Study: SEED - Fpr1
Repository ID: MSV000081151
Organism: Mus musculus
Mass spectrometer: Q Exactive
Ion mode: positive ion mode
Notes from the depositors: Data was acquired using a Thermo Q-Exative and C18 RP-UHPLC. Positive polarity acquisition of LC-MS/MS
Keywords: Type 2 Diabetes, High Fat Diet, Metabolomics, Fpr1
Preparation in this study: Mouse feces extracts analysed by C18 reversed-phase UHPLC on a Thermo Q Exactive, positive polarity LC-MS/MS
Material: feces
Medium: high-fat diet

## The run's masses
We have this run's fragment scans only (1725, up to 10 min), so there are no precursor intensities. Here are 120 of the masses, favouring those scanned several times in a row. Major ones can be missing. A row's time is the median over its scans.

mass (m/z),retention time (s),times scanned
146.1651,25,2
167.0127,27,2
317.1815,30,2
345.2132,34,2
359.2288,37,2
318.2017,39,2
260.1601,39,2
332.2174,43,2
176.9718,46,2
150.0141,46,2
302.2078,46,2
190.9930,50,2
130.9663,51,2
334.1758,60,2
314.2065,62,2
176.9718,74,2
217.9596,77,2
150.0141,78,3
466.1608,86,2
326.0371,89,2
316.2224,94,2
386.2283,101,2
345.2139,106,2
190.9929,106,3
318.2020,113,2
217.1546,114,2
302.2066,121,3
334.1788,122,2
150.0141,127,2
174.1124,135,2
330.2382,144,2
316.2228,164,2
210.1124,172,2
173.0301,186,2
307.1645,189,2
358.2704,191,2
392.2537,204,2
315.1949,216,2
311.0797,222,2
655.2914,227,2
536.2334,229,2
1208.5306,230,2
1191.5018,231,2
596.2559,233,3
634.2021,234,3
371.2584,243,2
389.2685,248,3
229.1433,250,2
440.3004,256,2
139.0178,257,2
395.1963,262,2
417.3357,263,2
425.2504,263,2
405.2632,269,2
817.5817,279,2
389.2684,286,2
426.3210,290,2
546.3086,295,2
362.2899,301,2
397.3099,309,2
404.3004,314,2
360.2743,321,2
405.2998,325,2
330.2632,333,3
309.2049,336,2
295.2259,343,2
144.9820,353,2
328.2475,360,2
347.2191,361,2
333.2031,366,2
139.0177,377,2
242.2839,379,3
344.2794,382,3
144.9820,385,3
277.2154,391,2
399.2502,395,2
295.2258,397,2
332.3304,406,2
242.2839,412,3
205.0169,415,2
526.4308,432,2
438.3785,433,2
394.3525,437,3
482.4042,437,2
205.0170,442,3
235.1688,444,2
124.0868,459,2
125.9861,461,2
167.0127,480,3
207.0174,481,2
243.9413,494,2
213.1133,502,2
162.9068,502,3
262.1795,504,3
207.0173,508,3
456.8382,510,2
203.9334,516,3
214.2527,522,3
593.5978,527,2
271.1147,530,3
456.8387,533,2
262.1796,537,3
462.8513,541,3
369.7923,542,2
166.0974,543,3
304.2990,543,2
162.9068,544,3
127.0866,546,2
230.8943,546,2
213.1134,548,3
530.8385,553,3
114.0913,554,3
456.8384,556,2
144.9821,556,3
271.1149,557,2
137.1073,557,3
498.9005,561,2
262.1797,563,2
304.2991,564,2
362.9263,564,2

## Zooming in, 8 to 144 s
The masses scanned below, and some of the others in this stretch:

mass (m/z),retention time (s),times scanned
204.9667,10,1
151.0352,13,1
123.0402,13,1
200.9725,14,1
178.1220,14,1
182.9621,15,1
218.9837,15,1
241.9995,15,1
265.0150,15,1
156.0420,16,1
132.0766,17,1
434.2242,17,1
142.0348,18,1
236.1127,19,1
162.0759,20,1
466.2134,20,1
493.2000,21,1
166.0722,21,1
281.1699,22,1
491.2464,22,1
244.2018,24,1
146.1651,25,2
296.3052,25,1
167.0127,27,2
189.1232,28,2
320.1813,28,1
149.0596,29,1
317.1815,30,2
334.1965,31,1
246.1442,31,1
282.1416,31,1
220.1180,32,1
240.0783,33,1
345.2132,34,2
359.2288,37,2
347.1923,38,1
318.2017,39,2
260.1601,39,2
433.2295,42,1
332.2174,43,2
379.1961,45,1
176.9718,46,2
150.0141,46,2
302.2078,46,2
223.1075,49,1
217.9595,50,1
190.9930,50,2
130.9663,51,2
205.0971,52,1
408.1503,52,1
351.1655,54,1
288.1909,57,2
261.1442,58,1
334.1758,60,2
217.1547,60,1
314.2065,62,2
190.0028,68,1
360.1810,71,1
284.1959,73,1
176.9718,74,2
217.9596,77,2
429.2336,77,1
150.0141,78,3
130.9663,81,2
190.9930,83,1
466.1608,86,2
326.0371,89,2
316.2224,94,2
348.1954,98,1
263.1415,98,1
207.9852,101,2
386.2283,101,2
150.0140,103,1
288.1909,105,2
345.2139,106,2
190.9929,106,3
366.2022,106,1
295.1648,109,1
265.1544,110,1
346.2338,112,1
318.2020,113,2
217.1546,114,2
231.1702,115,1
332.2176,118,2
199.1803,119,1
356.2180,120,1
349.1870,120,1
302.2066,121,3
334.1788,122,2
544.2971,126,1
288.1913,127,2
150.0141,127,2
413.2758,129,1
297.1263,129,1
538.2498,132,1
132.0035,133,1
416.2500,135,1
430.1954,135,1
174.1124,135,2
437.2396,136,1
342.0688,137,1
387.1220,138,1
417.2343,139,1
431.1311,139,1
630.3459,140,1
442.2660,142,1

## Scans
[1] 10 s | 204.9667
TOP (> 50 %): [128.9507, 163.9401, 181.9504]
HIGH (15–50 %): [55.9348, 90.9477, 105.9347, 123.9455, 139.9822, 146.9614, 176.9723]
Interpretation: Reads as inorganic or metal-containing ion.

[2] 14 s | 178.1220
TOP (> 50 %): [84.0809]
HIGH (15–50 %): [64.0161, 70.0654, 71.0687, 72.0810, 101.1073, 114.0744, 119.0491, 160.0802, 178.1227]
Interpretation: Ion formula probably C11H16NO+.
Fragment ions:
- m/z 70.0654 C4H8N+ loss of C7H8O
- m/z 72.0810 C4H10N+ loss of C7H6O
- m/z 84.0809 C5H10N+ loss of C6H6O
- m/z 119.0491 C8H7O+ loss of C3H9N
- m/z 178.1227 precursor
Structure candidates for C11H16NO [M]+, most likely first:
- trimethyl-(4-methylbenzoyl)azanium, Cc1ccc(C(=O)[N+](C)(C)C)cc1: 0.10
- (2-formylphenyl)methyl-trimethylazanium, C[N+](C)(C)Cc1ccccc1C=O: 0.05
- something else: 0.85

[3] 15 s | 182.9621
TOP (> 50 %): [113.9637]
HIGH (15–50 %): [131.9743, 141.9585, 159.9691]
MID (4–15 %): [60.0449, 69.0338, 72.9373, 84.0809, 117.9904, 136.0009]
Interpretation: Reads as inorganic or metal-containing ion.

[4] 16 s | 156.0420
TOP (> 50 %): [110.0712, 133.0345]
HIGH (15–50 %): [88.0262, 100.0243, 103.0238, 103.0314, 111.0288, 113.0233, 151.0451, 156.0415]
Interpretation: Ion formula probably C3H11NO4P+. This spectrum alone may not be enough to confirm it. Much of the strong signal is not assigned to this ion.

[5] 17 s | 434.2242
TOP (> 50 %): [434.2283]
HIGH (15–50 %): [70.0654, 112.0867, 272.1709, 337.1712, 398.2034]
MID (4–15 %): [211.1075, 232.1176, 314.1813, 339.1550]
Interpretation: Losses from the precursor: 2 H2O to 398.2034, C6H10O5 to 272.1709. Fragments with one fitting formula: 112.0867 C5H10N3+, 70.0654 C4H8N+. Ranked ion formulas (unconfirmed): C17H32N5O8+, score 0.18. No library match.

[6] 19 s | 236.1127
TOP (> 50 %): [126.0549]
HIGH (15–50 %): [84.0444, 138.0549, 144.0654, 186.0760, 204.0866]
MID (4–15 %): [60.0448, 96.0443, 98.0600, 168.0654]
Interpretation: Likely Methyl 2-acetamido-2-deoxy-glucopyranoside, COC1OC(CO)C(O)C(O)C1NC(C)=O or a close isomer (C9H17NO6, [M+H]+). Likely class: Organooxygen compounds.
Fragment ions:
- m/z 60.0448 C2H6NO+ loss of C7H12O5
- m/z 84.0444 C4H6NO+ loss of C5H12O5
- m/z 96.0443 C5H6NO+
- m/z 98.0600 C5H8NO+ loss of C4H10O5
- m/z 126.0549 C6H8NO2+
- m/z 138.0549 C7H8NO2+
- m/z 144.0654 C6H10NO3+ loss of C3H8O3
- m/z 168.0654 C8H10NO3+
- m/z 186.0760 C8H12NO4+
- m/z 204.0866 C8H14NO5+ loss of CH4O

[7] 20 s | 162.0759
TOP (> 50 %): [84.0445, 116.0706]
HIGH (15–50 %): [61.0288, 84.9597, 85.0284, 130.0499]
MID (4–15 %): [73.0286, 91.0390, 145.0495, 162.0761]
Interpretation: [M+H]+ of C6H11NO4, probably Glutamic acid gamma methyl ester, COC(=O)CCC(N)C(=O)O. Likely class: Carboxylic acids and derivatives.
Fragment ions:
- m/z 61.0288 C2H5O2+ loss of C4H7NO2
- m/z 73.0286 C3H5O2+ loss of C3H7NO2
- m/z 84.0445 C4H6NO+ loss of C2H6O3
- m/z 85.0284 C4H5O2+ loss of C2H7NO2
- m/z 91.0390 C3H7O3+ loss of C3H5NO
- m/z 116.0706 C5H10NO2+ loss of CH2O2
- m/z 130.0499 C5H8NO3+ loss of CH4O
- m/z 145.0495 C6H9O4+ loss of NH3
- m/z 162.0761 precursor
Structure candidates for C6H11NO4 [M+H]+, most likely first:
- Glutamic acid gamma methyl ester, COC(=O)CCC(N)C(=O)O: 0.82
- something else: 0.18

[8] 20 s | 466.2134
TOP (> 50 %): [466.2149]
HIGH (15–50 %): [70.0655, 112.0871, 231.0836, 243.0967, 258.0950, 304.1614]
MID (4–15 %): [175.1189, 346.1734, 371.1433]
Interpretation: Losses from the precursor: C6H10O5 to 304.1614. Fragments with one fitting formula: 112.0871 C5H10N3+, 70.0655 C4H8N+. No confident formula. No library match.

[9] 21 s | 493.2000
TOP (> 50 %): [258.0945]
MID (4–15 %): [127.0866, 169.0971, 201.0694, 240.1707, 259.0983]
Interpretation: Appears at about the same time as scan 6, and together they fit one molecule, C9H17NO6, as [M+H]+ there and [2M+Na]+ here. Likely Methyl 2-acetamido-2-deoxy-glucopyranoside, COC1OC(CO)C(O)C(O)C1NC(C)=O or a close isomer (C9H17NO6, [2M+Na]+). Likely class: Organooxygen compounds. This ion alone may not settle the call.
Fragment ions:
- m/z 127.0866 C6H11N2O+
- m/z 169.0971 C8H13N2O2+
- m/z 201.0694 C16H9+
- m/z 258.0945 C9H17NNaO6+

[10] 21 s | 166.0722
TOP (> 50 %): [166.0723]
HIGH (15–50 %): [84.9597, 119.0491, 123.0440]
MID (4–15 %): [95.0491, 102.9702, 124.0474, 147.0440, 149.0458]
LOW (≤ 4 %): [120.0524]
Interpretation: Ion formula probably C6H8N5O+.

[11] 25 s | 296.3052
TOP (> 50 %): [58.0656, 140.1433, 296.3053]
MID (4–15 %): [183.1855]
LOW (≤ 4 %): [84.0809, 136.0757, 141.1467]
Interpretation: Ion formula probably C18H38N3+.
Fragment ions:
- m/z 58.0656 C3H8N+
- m/z 84.0809 C5H10N+
- m/z 140.1433 C9H18N+ loss of C9H20N2
- m/z 183.1855 C11H23N2+ loss of C7H15N
- m/z 296.3053 precursor

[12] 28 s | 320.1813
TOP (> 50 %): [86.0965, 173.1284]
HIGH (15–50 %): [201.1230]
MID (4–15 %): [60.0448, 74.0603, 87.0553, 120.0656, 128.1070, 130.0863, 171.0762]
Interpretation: Ion C13H26N3O6+, likely [M+H]+ of C13H25N3O6; structure open. Likely class: Polypeptides.
Fragment ions:
- m/z 60.0448 C2H6NO+
- m/z 74.0603 C3H8NO+
- m/z 86.0965 C5H12N+
- m/z 87.0553 C3H7N2O+
- m/z 120.0656 C4H10NO3+
- m/z 128.1070 C7H14NO+ loss of C6H12N2O5
- m/z 130.0863 C6H12NO2+ loss of C7H14N2O4
- m/z 171.0762 C7H11N2O3+ loss of C6H15NO3
- m/z 173.1284 C8H17N2O2+ loss of C5H9NO4
- m/z 201.1230 C9H17N2O3+ loss of C4H9NO3

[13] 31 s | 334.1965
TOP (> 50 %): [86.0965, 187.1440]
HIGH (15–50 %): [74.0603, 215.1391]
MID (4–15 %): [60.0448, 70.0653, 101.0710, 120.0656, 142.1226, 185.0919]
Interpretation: [M+H]+ of C14H27N3O6; a weak lead is Leu-Thr-Thr, CC(C)CC(N)C(=O)NC(C(=O)NC(C(=O)O)C(C)O)C(C)O or something close to it.
Fragment ions:
- m/z 60.0448 C2H6NO+
- m/z 70.0653 C4H8N+
- m/z 74.0603 C3H8NO+
- m/z 86.0965 C5H12N+
- m/z 101.0710 C4H9N2O+
- m/z 120.0656 C4H10NO3+
- m/z 142.1226 C8H16NO+ loss of C6H12N2O5
- m/z 185.0919 C8H13N2O3+ loss of C6H15NO3
- m/z 187.1440 C9H19N2O2+ loss of C5H9NO4
- m/z 215.1391 C10H19N2O3+ loss of C4H9NO3
Structure candidates for C14H27N3O6 [M+H]+, most likely first:
- Leu-Thr-Thr, CC(C)CC(N)C(=O)NC(C(=O)NC(C(=O)O)C(C)O)C(C)O: 0.28
- Ile-Thr-Thr, CCC(C)C(N)C(=O)NC(C(=O)NC(C(=O)O)C(C)O)C(C)O: 0.08
- something else: 0.64

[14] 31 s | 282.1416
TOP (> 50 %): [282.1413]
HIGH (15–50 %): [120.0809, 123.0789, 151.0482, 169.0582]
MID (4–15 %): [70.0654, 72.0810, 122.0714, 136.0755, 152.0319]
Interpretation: Ion C11H21N3NaO4+, likely [M+Na]+ of C11H21N3O4; structure open.
Fragment ions:
- m/z 70.0654 C4H8N+
- m/z 72.0810 C4H10N+
- m/z 120.0809 C8H10N+
- m/z 122.0714 C6H8N3+
- m/z 136.0755 C8H10NO+
- m/z 151.0482 C5H8N2NaO2+ loss of C6H13NO2
- m/z 152.0319 C5H7NNaO3+ loss of C6H14N2O
- m/z 169.0582 C5H10N2NaO3+ loss of C6H11NO
- m/z 282.1413 precursor

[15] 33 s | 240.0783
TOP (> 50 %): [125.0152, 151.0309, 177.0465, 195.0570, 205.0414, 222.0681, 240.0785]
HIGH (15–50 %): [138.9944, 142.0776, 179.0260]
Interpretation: [M+H]+ of C12H14ClNO2, probably Hydroxynorketamine, NC1(c2ccccc2Cl)CCCC(O)C1=O. Likely class: Benzene and substituted derivatives.
Fragment ions:
- m/z 125.0152 C7H6Cl+ chlorobenzyl
- m/z 138.9944 C7H4ClO+ loss of C5H11NO
- m/z 142.0776 C11H10+•
- m/z 151.0309 C9H8Cl+ loss of C3H7NO2
- m/z 177.0465 C11H10Cl+ loss of CH5NO2
- m/z 179.0260 C10H8ClO+ loss of C2H7NO
- m/z 195.0570 C11H12ClO+ loss of CH3NO
- m/z 205.0414 C12H10ClO+ loss of H2O + NH3
- m/z 222.0681 C12H13ClNO+ loss of H2O
- m/z 240.0785 precursor
Structure candidates for C12H14ClNO2 [M+H]+, most likely first:
- Hydroxynorketamine, NC1(c2ccccc2Cl)CCCC(O)C1=O: 0.71
- 2-amino-2-(2-chlorophenyl)-5-hydroxycyclohexan-1-one, NC1(c2ccccc2Cl)CCC(O)CC1=O: 0.05
- something else: 0.24

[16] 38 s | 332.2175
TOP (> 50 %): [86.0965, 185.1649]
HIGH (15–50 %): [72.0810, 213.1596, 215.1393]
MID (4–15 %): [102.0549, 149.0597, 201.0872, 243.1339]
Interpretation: [M+H]+ of C15H29N3O5; a weak lead is Leu-Val-Thr, CC(C)CC(N)C(=O)NC(C(=O)NC(C(=O)O)C(C)O)C(C)C or something close to it. Likely class: Polypeptides.
Fragment ions:
- m/z 72.0810 C4H10N+
- m/z 86.0965 C5H12N+
- m/z 102.0549 C4H8NO2+
- m/z 149.0597 C9H9O2+
- m/z 185.1649 C10H21N2O+ loss of C5H9NO4
- m/z 201.0872 C8H13N2O4+ loss of C7H17NO
- m/z 213.1596 C11H21N2O2+ loss of C4H9NO3
- m/z 215.1393 C10H19N2O3+ loss of C5H11NO2
- m/z 243.1339 C11H19N2O4+ loss of C4H11NO
Structure candidates for C15H29N3O5 [M+H]+, most likely first:
- Leu-Val-Thr, CC(C)CC(N)C(=O)NC(C(=O)NC(C(=O)O)C(C)O)C(C)C: 0.09
- Val-Leu-Thr, CC(C)CC(NC(=O)C(N)C(C)C)C(=O)NC(C(=O)O)C(C)O: 0.05
- Ile-Val-Thr, CCC(C)C(N)C(=O)NC(C(=O)NC(C(=O)O)C(C)O)C(C)C: 0.04
- something else: 0.82

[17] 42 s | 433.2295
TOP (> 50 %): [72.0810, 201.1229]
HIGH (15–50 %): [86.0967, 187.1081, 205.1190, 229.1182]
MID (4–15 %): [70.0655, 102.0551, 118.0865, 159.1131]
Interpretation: Ion C18H33N4O8+, likely [M+H]+ of C18H32N4O8; structure open.
Fragment ions:
- m/z 70.0655 C4H8N+
- m/z 72.0810 C4H10N+
- m/z 86.0967 C5H12N+
- m/z 102.0551 C4H8NO2+
- m/z 118.0865 C5H12NO2+
- m/z 159.1131 C7H15N2O2+
- m/z 187.1081 C8H15N2O3+
- m/z 201.1229 C9H17N2O3+
- m/z 205.1190 C8H17N2O4+
- m/z 229.1182 C10H17N2O4+

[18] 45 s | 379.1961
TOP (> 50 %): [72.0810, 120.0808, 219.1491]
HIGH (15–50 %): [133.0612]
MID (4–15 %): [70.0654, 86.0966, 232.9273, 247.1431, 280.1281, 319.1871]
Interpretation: [M+H]+ of C18H26N4O5; a weak lead is Val-Phe-Asn, CC(C)C(N)C(=O)NC(Cc1ccccc1)C(=O)NC(CC(N)=O)C(=O)O or something close to it. Likely class: Polypeptides.
Fragment ions:
- m/z 70.0654 C4H8N+
- m/z 72.0810 C4H10N+
- m/z 86.0966 C5H12N+
- m/z 120.0808 C8H10N+
- m/z 133.0612 C4H9N2O3+
- m/z 219.1491 C13H19N2O+ loss of C5H8N2O4
- m/z 247.1431 C14H19N2O2+ loss of C4H8N2O3
- m/z 280.1281 C13H18N3O4+ loss of C5H9NO

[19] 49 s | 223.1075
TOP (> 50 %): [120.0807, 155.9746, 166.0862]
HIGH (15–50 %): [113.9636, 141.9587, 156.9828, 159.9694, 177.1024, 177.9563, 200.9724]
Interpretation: Likely Glycyl-phenylalanine, NCC(=O)NC(Cc1ccccc1)C(=O)O or a close isomer (C11H14N2O3, [M+H]+). Much of the strong signal is not assigned to this ion.

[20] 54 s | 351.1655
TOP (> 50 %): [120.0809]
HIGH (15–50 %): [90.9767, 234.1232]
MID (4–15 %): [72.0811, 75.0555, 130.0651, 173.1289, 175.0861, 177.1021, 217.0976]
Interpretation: Ion formula probably C16H23N4O5+.
Fragment ions:
- m/z 72.0811 C4H10N+
- m/z 75.0555 C2H7N2O+
- m/z 120.0809 C8H10N+
- m/z 130.0651 C9H8N+
- m/z 173.1289 C8H17N2O2+ loss of C8H6N2O3
- m/z 175.0861 C10H11N2O+ loss of C6H12N2O4
- m/z 177.1021 C10H13N2O+ loss of C6H10N2O4
- m/z 217.0976 C12H13N2O2+ loss of C4H10N2O3
- m/z 234.1232 C12H16N3O2+ loss of C4H7NO3

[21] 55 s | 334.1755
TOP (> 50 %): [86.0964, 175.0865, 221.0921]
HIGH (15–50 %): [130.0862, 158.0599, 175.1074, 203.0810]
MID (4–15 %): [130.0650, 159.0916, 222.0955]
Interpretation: Ion C17H24N3O4+, likely [M+H]+ of C17H23N3O4; structure open.
Fragment ions:
- m/z 86.0964 C5H12N+
- m/z 130.0650 C9H8N+
- m/z 130.0862 C6H12NO2+
- m/z 158.0599 C10H8NO+ loss of C7H16N2O3
- m/z 159.0916 C10H11N2+ loss of C7H13NO4
- m/z 175.0865 C10H11N2O+ loss of C7H13NO3
- m/z 175.1074 C7H15N2O3+ loss of C10H9NO
- m/z 203.0810 C11H11N2O2+ loss of C6H13NO2
- m/z 221.0921 C11H13N2O3+ loss of C6H11NO
Structure candidates for C17H23N3O4 [M+H]+, most likely first:
- CC(C)CC(NC(=O)C(N)CC1C(=O)Nc2ccccc21)C(=O)O: 0.14
- CC(C)CC(N)C(=O)NC(CC1C(=O)Nc2ccccc21)C(=O)O (in silico): 0.07
- something else: 0.79

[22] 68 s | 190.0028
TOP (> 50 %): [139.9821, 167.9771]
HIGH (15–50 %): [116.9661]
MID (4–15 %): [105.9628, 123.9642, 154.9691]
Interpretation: Reads as inorganic or metal-containing ion.

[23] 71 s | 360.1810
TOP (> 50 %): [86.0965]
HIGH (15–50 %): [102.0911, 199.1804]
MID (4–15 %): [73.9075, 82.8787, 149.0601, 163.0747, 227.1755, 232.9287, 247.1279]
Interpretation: Fragments with one fitting formula: 102.0911 C5H12NO+, 86.0965 C5H12N+. No confident formula. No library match.

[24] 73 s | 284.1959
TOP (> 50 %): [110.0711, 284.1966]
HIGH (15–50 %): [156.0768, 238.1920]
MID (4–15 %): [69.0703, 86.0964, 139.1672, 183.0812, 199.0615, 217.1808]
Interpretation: Ranked ion formulas (unconfirmed): C14H26N3O3+, score 0.55. If right, neutral C14H25N3O3, [M+H]+. If C14H26N3O3+: assigned product ions: 238.1920 C13H24N3O+, 156.0768 C6H10N3O2+, 110.0711 C5H8N3+, 86.0964 C5H12N+, 69.0703 C5H9+. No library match.

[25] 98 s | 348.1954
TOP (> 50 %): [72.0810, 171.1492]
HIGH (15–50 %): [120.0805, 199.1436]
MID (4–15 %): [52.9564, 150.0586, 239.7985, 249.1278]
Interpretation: [M+H]+ of C15H29N3O4S; a weak lead is Val-Val-Met, CSCCC(NC(=O)C(NC(=O)C(N)C(C)C)C(C)C)C(=O)O or something close to it.
Fragment ions:
- m/z 72.0810 C4H10N+
- m/z 120.0805 C8H10N+
- m/z 150.0586 C5H12NO2S+ loss of C10H18N2O2
- m/z 171.1492 C9H19N2O+ loss of C6H11NO3S
- m/z 199.1436 C10H19N2O2+ loss of C5H11NO2S

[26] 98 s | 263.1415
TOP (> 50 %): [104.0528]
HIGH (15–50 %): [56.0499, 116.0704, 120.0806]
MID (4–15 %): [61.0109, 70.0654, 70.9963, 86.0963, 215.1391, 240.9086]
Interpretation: Ion C11H23N2O3S+, likely [M+H]+ of C11H22N2O3S; structure open. Likely class: Carboxylic acids and derivatives.
Fragment ions:
- m/z 56.0499 C3H6N+
- m/z 61.0109 C2H5S+
- m/z 70.0654 C4H8N+ loss of C7H15NO3S
- m/z 86.0963 C5H12N+ loss of C6H11NO3S
- m/z 104.0528 C4H10NS+ loss of C7H13NO3
- m/z 116.0704 C5H10NO2+ loss of C6H13NOS
- m/z 120.0806 C8H10N+
- m/z 215.1391 C10H19N2O3+ loss of CH4S

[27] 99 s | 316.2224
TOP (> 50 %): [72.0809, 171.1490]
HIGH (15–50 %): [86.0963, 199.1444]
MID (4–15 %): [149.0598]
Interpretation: [M+H]+ of C15H29N3O4; a weak lead is CC(C)C(N)C(=O)NC(C(=O)NC(C(=O)O)C(C)C)C(C)C or something close to it. Likely class: Polypeptides.
Fragment ions:
- m/z 72.0809 C4H10N+
- m/z 86.0963 C5H12N+
- m/z 149.0598 C9H9O2+
- m/z 171.1490 C9H19N2O+ loss of C6H11NO3
- m/z 199.1444 C10H19N2O2+ loss of C5H11NO2

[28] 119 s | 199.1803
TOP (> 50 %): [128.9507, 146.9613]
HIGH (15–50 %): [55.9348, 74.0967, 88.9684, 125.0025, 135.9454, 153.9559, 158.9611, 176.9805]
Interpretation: Ion formula probably C11H23N2O+. This spectrum alone may not be enough to confirm it. Much of the strong signal is not assigned to this ion.

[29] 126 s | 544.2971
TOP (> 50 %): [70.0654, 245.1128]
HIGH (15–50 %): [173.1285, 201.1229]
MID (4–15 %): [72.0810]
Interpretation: Ion formula probably C24H42N5O9+. This ion alone may not settle the call.
Fragment ions:
- m/z 70.0654 C4H8N+
- m/z 72.0810 C4H10N+
- m/z 173.1285 C8H17N2O2+
- m/z 201.1229 C9H17N2O3+
- m/z 245.1128 C10H17N2O5+

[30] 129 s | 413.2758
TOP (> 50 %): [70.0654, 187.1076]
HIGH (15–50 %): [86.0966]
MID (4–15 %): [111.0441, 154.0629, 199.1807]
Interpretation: [M+H]+ of C20H36N4O5; a weak lead is CCC(C)C(NC(=O)C(N)CC(C)C)C(=O)N1CCCC1C(=O)NC(C)C(=O)O or something close to it. Likely class: Polypeptides.
Fragment ions:
- m/z 70.0654 C4H8N+
- m/z 86.0966 C5H12N+
- m/z 111.0441 C6H7O2+
- m/z 187.1076 C8H15N2O3+
- m/z 199.1807 C11H23N2O+
Structure candidates for C20H36N4O5 [M+H]+, most likely first:
- CCC(C)C(NC(=O)C(N)CC(C)C)C(=O)N1CCCC1C(=O)NC(C)C(=O)O: 0.18
- CCC(C)C(N)C(=O)NC(C(=O)N1CCCC1C(=O)NC(C)C(=O)O)C(C)CC (in silico): 0.06
- something else: 0.76

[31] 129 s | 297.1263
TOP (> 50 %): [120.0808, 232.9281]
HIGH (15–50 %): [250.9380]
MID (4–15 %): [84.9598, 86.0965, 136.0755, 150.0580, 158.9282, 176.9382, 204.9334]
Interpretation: Likely H-Phe-Met-OH, CSCCC(NC(=O)C(N)Cc1ccccc1)C(=O)O or a close isomer (C14H20N2O3S, [M+H]+). Likely class: Carboxylic acids and derivatives.
Fragment ions:
- m/z 86.0965 C5H12N+
- m/z 120.0808 C8H10N+ loss of C6H11NO3S
- m/z 136.0755 C8H10NO+ loss of C6H11NO2S
- m/z 150.0580 C5H12NO2S+ loss of C9H9NO

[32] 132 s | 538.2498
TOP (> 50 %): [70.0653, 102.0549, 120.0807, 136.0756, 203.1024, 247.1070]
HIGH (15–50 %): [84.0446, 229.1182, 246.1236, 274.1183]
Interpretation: Ion C24H36N5O9+, likely [M+H]+ of C24H35N5O9; structure open. This scan alone may not settle the call.
Fragment ions:
- m/z 70.0653 C4H8N+
- m/z 84.0446 C4H6NO+
- m/z 102.0549 C4H8NO2+
- m/z 120.0807 C8H10N+
- m/z 136.0756 C8H10NO+
- m/z 203.1024 C8H15N2O4+
- m/z 229.1182 C10H17N2O4+
- m/z 246.1236 C13H16N3O2+
- m/z 247.1070 C13H15N2O3+
- m/z 274.1183 C14H16N3O3+

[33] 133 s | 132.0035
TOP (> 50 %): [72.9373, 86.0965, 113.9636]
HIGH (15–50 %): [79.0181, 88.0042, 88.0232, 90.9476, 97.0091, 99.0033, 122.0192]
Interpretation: No confident formula. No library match.

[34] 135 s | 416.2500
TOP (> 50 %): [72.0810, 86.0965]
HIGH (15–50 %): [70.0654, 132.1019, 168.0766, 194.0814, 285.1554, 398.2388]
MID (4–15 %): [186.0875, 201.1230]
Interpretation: Ion C18H34N5O6+, likely [M+H]+ of C18H33N5O6; structure open.
Fragment ions:
- m/z 70.0654 C4H8N+
- m/z 72.0810 C4H10N+
- m/z 86.0965 C5H12N+
- m/z 132.1019 C6H14NO2+
- m/z 168.0766 C7H10N3O2+
- m/z 186.0875 C7H12N3O3+
- m/z 194.0814 C10H12NO3+
- m/z 201.1230 C9H17N2O3+
- m/z 285.1554 C12H21N4O4+ loss of C6H13NO2
- m/z 398.2388 C18H32N5O5+ loss of H2O

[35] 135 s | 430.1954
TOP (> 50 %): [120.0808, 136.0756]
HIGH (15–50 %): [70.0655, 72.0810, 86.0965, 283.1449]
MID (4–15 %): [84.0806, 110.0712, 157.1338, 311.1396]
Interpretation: [M+H]+ of C22H27N3O6; a weak lead is Phe-Tyr-Thr, CC(O)C(NC(=O)C(Cc1ccc(O)cc1)NC(=O)C(N)Cc1ccccc1)C(=O)O or something close to it.
Fragment ions:
- m/z 70.0655 C4H8N+
- m/z 72.0810 C4H10N+
- m/z 84.0806 C5H10N+
- m/z 86.0965 C5H12N+
- m/z 110.0712 C5H8N3+
- m/z 120.0808 C8H10N+
- m/z 136.0756 C8H10NO+
- m/z 157.1338 C8H17N2O+
- m/z 283.1449 C17H19N2O2+ loss of C5H9NO4
- m/z 311.1396 C18H19N2O3+ loss of C4H9NO3
Structure candidates for C22H27N3O6 [M+H]+, most likely first:
- Phe-Tyr-Thr, CC(O)C(NC(=O)C(Cc1ccc(O)cc1)NC(=O)C(N)Cc1ccccc1)C(=O)O: 0.14
- Tyr-Phe-Thr, CC(O)C(NC(=O)C(Cc1ccccc1)NC(=O)C(N)Cc1ccc(O)cc1)C(=O)O: 0.04
- something else: 0.82

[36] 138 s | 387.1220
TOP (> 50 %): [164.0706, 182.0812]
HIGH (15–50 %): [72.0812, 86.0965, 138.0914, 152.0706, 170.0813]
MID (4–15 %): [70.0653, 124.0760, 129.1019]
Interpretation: Ranked ion formulas (unconfirmed): C16H23N2O7S+, score 0.77. If right, neutral C16H22N2O7S, [M+H]+. If C16H23N2O7S+: fragment formulas: 182.0812 C9H12NO3+, 170.0813 C8H12NO3+, 164.0706 C9H10NO2+, 152.0706 C8H10NO2+, 138.0914 C8H12NO+, 129.1019 C6H13N2O+, 124.0760 C7H10NO+, 86.0965 C5H12N+, 72.0812 C4H10N+, 70.0653 C4H8N+. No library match.

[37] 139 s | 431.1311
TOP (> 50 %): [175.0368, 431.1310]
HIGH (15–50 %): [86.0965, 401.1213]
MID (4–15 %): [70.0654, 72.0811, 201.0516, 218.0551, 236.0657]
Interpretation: Losses from the precursor: CH2O to 401.1213. Fragments with one fitting formula: 86.0965 C5H12N+, 72.0811 C4H10N+. No confident formula. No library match.

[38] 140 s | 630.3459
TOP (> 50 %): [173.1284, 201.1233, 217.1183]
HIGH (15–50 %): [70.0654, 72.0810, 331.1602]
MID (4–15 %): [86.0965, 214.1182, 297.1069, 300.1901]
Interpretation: Fragments with one fitting formula: 173.1284 C8H17N2O2+, 86.0965 C5H12N+, 72.0810 C4H10N+, 70.0654 C4H8N+. No confident formula. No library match.

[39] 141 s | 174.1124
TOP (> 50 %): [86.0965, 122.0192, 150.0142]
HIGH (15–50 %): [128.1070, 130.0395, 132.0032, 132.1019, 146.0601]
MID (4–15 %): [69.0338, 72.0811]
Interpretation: Ion C8H16NO3+, likely [M+H]+ of C8H15NO3; structure open. Much of the strong signal is not assigned to this ion.

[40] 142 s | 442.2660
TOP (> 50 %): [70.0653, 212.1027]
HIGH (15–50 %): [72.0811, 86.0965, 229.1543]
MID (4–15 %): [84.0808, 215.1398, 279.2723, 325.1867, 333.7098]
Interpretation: Ion formula probably C20H36N5O6+. This ion alone may not settle the call.
Fragment ions:
- m/z 70.0653 C4H8N+
- m/z 72.0811 C4H10N+
- m/z 84.0808 C5H10N+
- m/z 86.0965 C5H12N+
- m/z 212.1027 C9H14N3O3+
- m/z 215.1398 C10H19N2O3+
- m/z 229.1543 C11H21N2O3+
- m/z 325.1867 C15H25N4O4+ loss of C5H11NO2

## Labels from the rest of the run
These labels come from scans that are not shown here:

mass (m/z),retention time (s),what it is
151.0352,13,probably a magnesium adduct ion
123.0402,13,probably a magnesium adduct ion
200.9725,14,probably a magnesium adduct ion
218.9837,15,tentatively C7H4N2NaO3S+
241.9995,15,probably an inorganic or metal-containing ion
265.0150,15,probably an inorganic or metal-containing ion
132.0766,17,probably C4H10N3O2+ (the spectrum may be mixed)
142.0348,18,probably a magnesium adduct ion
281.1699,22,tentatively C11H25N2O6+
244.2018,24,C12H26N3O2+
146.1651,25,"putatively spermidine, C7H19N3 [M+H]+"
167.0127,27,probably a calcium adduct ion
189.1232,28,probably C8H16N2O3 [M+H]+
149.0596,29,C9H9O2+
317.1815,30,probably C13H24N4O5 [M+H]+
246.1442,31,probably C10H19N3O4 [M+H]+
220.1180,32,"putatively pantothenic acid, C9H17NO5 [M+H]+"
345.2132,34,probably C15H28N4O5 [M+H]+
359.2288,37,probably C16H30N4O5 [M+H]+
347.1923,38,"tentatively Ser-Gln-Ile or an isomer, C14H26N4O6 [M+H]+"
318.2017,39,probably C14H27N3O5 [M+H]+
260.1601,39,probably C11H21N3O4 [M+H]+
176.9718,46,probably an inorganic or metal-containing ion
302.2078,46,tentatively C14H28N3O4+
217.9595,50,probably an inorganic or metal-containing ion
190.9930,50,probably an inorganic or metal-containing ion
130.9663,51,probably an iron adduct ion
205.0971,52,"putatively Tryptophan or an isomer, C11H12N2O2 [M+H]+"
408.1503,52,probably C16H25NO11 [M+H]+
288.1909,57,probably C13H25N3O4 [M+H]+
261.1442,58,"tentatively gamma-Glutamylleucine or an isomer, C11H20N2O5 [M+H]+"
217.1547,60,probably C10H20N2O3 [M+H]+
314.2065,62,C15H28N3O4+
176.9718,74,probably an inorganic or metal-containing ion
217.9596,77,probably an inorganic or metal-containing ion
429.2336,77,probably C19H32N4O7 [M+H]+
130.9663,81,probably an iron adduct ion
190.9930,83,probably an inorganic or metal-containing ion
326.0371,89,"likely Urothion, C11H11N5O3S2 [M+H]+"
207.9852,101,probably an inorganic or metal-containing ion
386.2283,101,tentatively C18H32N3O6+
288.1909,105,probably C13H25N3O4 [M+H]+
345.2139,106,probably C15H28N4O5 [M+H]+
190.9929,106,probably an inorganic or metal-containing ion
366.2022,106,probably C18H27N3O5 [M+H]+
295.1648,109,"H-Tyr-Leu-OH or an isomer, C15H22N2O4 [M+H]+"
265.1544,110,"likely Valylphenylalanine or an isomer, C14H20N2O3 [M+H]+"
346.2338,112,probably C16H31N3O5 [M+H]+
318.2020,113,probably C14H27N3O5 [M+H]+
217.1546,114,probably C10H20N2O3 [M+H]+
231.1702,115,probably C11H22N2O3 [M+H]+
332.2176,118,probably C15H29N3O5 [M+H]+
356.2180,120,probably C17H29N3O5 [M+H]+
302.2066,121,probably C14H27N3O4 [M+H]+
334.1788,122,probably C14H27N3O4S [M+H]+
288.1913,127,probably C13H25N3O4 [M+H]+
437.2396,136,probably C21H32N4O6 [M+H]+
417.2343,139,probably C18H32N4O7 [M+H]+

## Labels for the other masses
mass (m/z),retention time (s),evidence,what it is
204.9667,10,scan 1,probably an inorganic or metal-containing ion
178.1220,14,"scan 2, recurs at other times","tentatively C11H16NO+ (perhaps background, or a peak's tail)"
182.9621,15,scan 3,probably an inorganic or metal-containing ion
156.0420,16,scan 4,tentatively C3H11NO4P+ (the spectrum may be mixed)
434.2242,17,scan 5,unknown
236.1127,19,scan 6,"likely Methyl 2-acetamido-2-deoxy-glucopyranoside or an isomer, C9H17NO6 [M+H]+"
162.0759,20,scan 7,"likely Glutamic acid gamma methyl ester, C6H11NO4 [M+H]+"
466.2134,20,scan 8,unknown
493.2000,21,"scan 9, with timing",probably [2M+Na]+ of the molecule that gives 236.1127 (likely Methyl 2-acetamido-2-deoxy-glucopyranoside or an isomer)
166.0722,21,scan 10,tentatively C6H8N5O+
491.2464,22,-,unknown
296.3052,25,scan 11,tentatively C18H38N3+
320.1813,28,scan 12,probably C13H25N3O6 [M+H]+
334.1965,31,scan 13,"tentatively Leu-Thr-Thr or an isomer, C14H27N3O6 [M+H]+"
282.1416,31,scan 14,probably C11H21N3O4 [M+Na]+
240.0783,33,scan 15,"likely Hydroxynorketamine, C12H14ClNO2 [M+H]+"
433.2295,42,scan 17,probably C18H32N4O8 [M+H]+
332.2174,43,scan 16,"tentatively Leu-Val-Thr or an isomer, C15H29N3O5 [M+H]+"
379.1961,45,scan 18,"tentatively Val-Phe-Asn or an isomer, C18H26N4O5 [M+H]+"
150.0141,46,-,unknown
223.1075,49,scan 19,"likely Glycyl-phenylalanine or an isomer, C11H14N2O3 [M+H]+ (the spectrum may be mixed)"
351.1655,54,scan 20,tentatively C16H23N4O5+
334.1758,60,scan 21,probably C17H23N3O4 [M+H]+
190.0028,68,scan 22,probably an inorganic or metal-containing ion
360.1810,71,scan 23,unknown
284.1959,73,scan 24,unknown
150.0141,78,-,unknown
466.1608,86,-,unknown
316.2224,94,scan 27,"tentatively CC(C)C(N)C(=O)NC(C(=O)NC(C(=O)O)C(C)C)C(C)C or an isomer, C15H29N3O4 [M+H]+"
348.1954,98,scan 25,"tentatively Val-Val-Met or an isomer, C15H29N3O4S [M+H]+"
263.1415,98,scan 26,probably C11H22N2O3S [M+H]+
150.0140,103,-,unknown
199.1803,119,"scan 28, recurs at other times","tentatively C11H23N2O+ (the spectrum may be mixed) (perhaps background, or a peak's tail)"
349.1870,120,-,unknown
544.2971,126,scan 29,tentatively C24H42N5O9+
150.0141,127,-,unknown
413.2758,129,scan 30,"tentatively CCC(C)C(NC(=O)C(N)CC(C)C)C(=O)N1CCCC1C(=O)NC(C)C(=O)O or an isomer, C20H36N4O5 [M+H]+"
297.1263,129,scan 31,"likely H-Phe-Met-OH or an isomer, C14H20N2O3S [M+H]+"
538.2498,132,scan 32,probably C24H35N5O9 [M+H]+
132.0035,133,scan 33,unknown
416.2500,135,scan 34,probably C18H33N5O6 [M+H]+
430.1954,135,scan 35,"tentatively Phe-Tyr-Thr or an isomer, C22H27N3O6 [M+H]+"
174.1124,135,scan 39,probably C8H15NO3 [M+H]+ (the spectrum may be mixed)
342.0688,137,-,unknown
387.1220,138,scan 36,unknown
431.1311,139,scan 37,unknown
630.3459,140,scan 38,unknown
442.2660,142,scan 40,tentatively C20H36N5O6+

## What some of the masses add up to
- At 19 s, 2 masses probably come from one molecule, likely Methyl 2-acetamido-2-deoxy-glucopyranoside or an isomer (C9H17NO6): 236.1127 [M+H]+ and 493.2000 [2M+Na]+.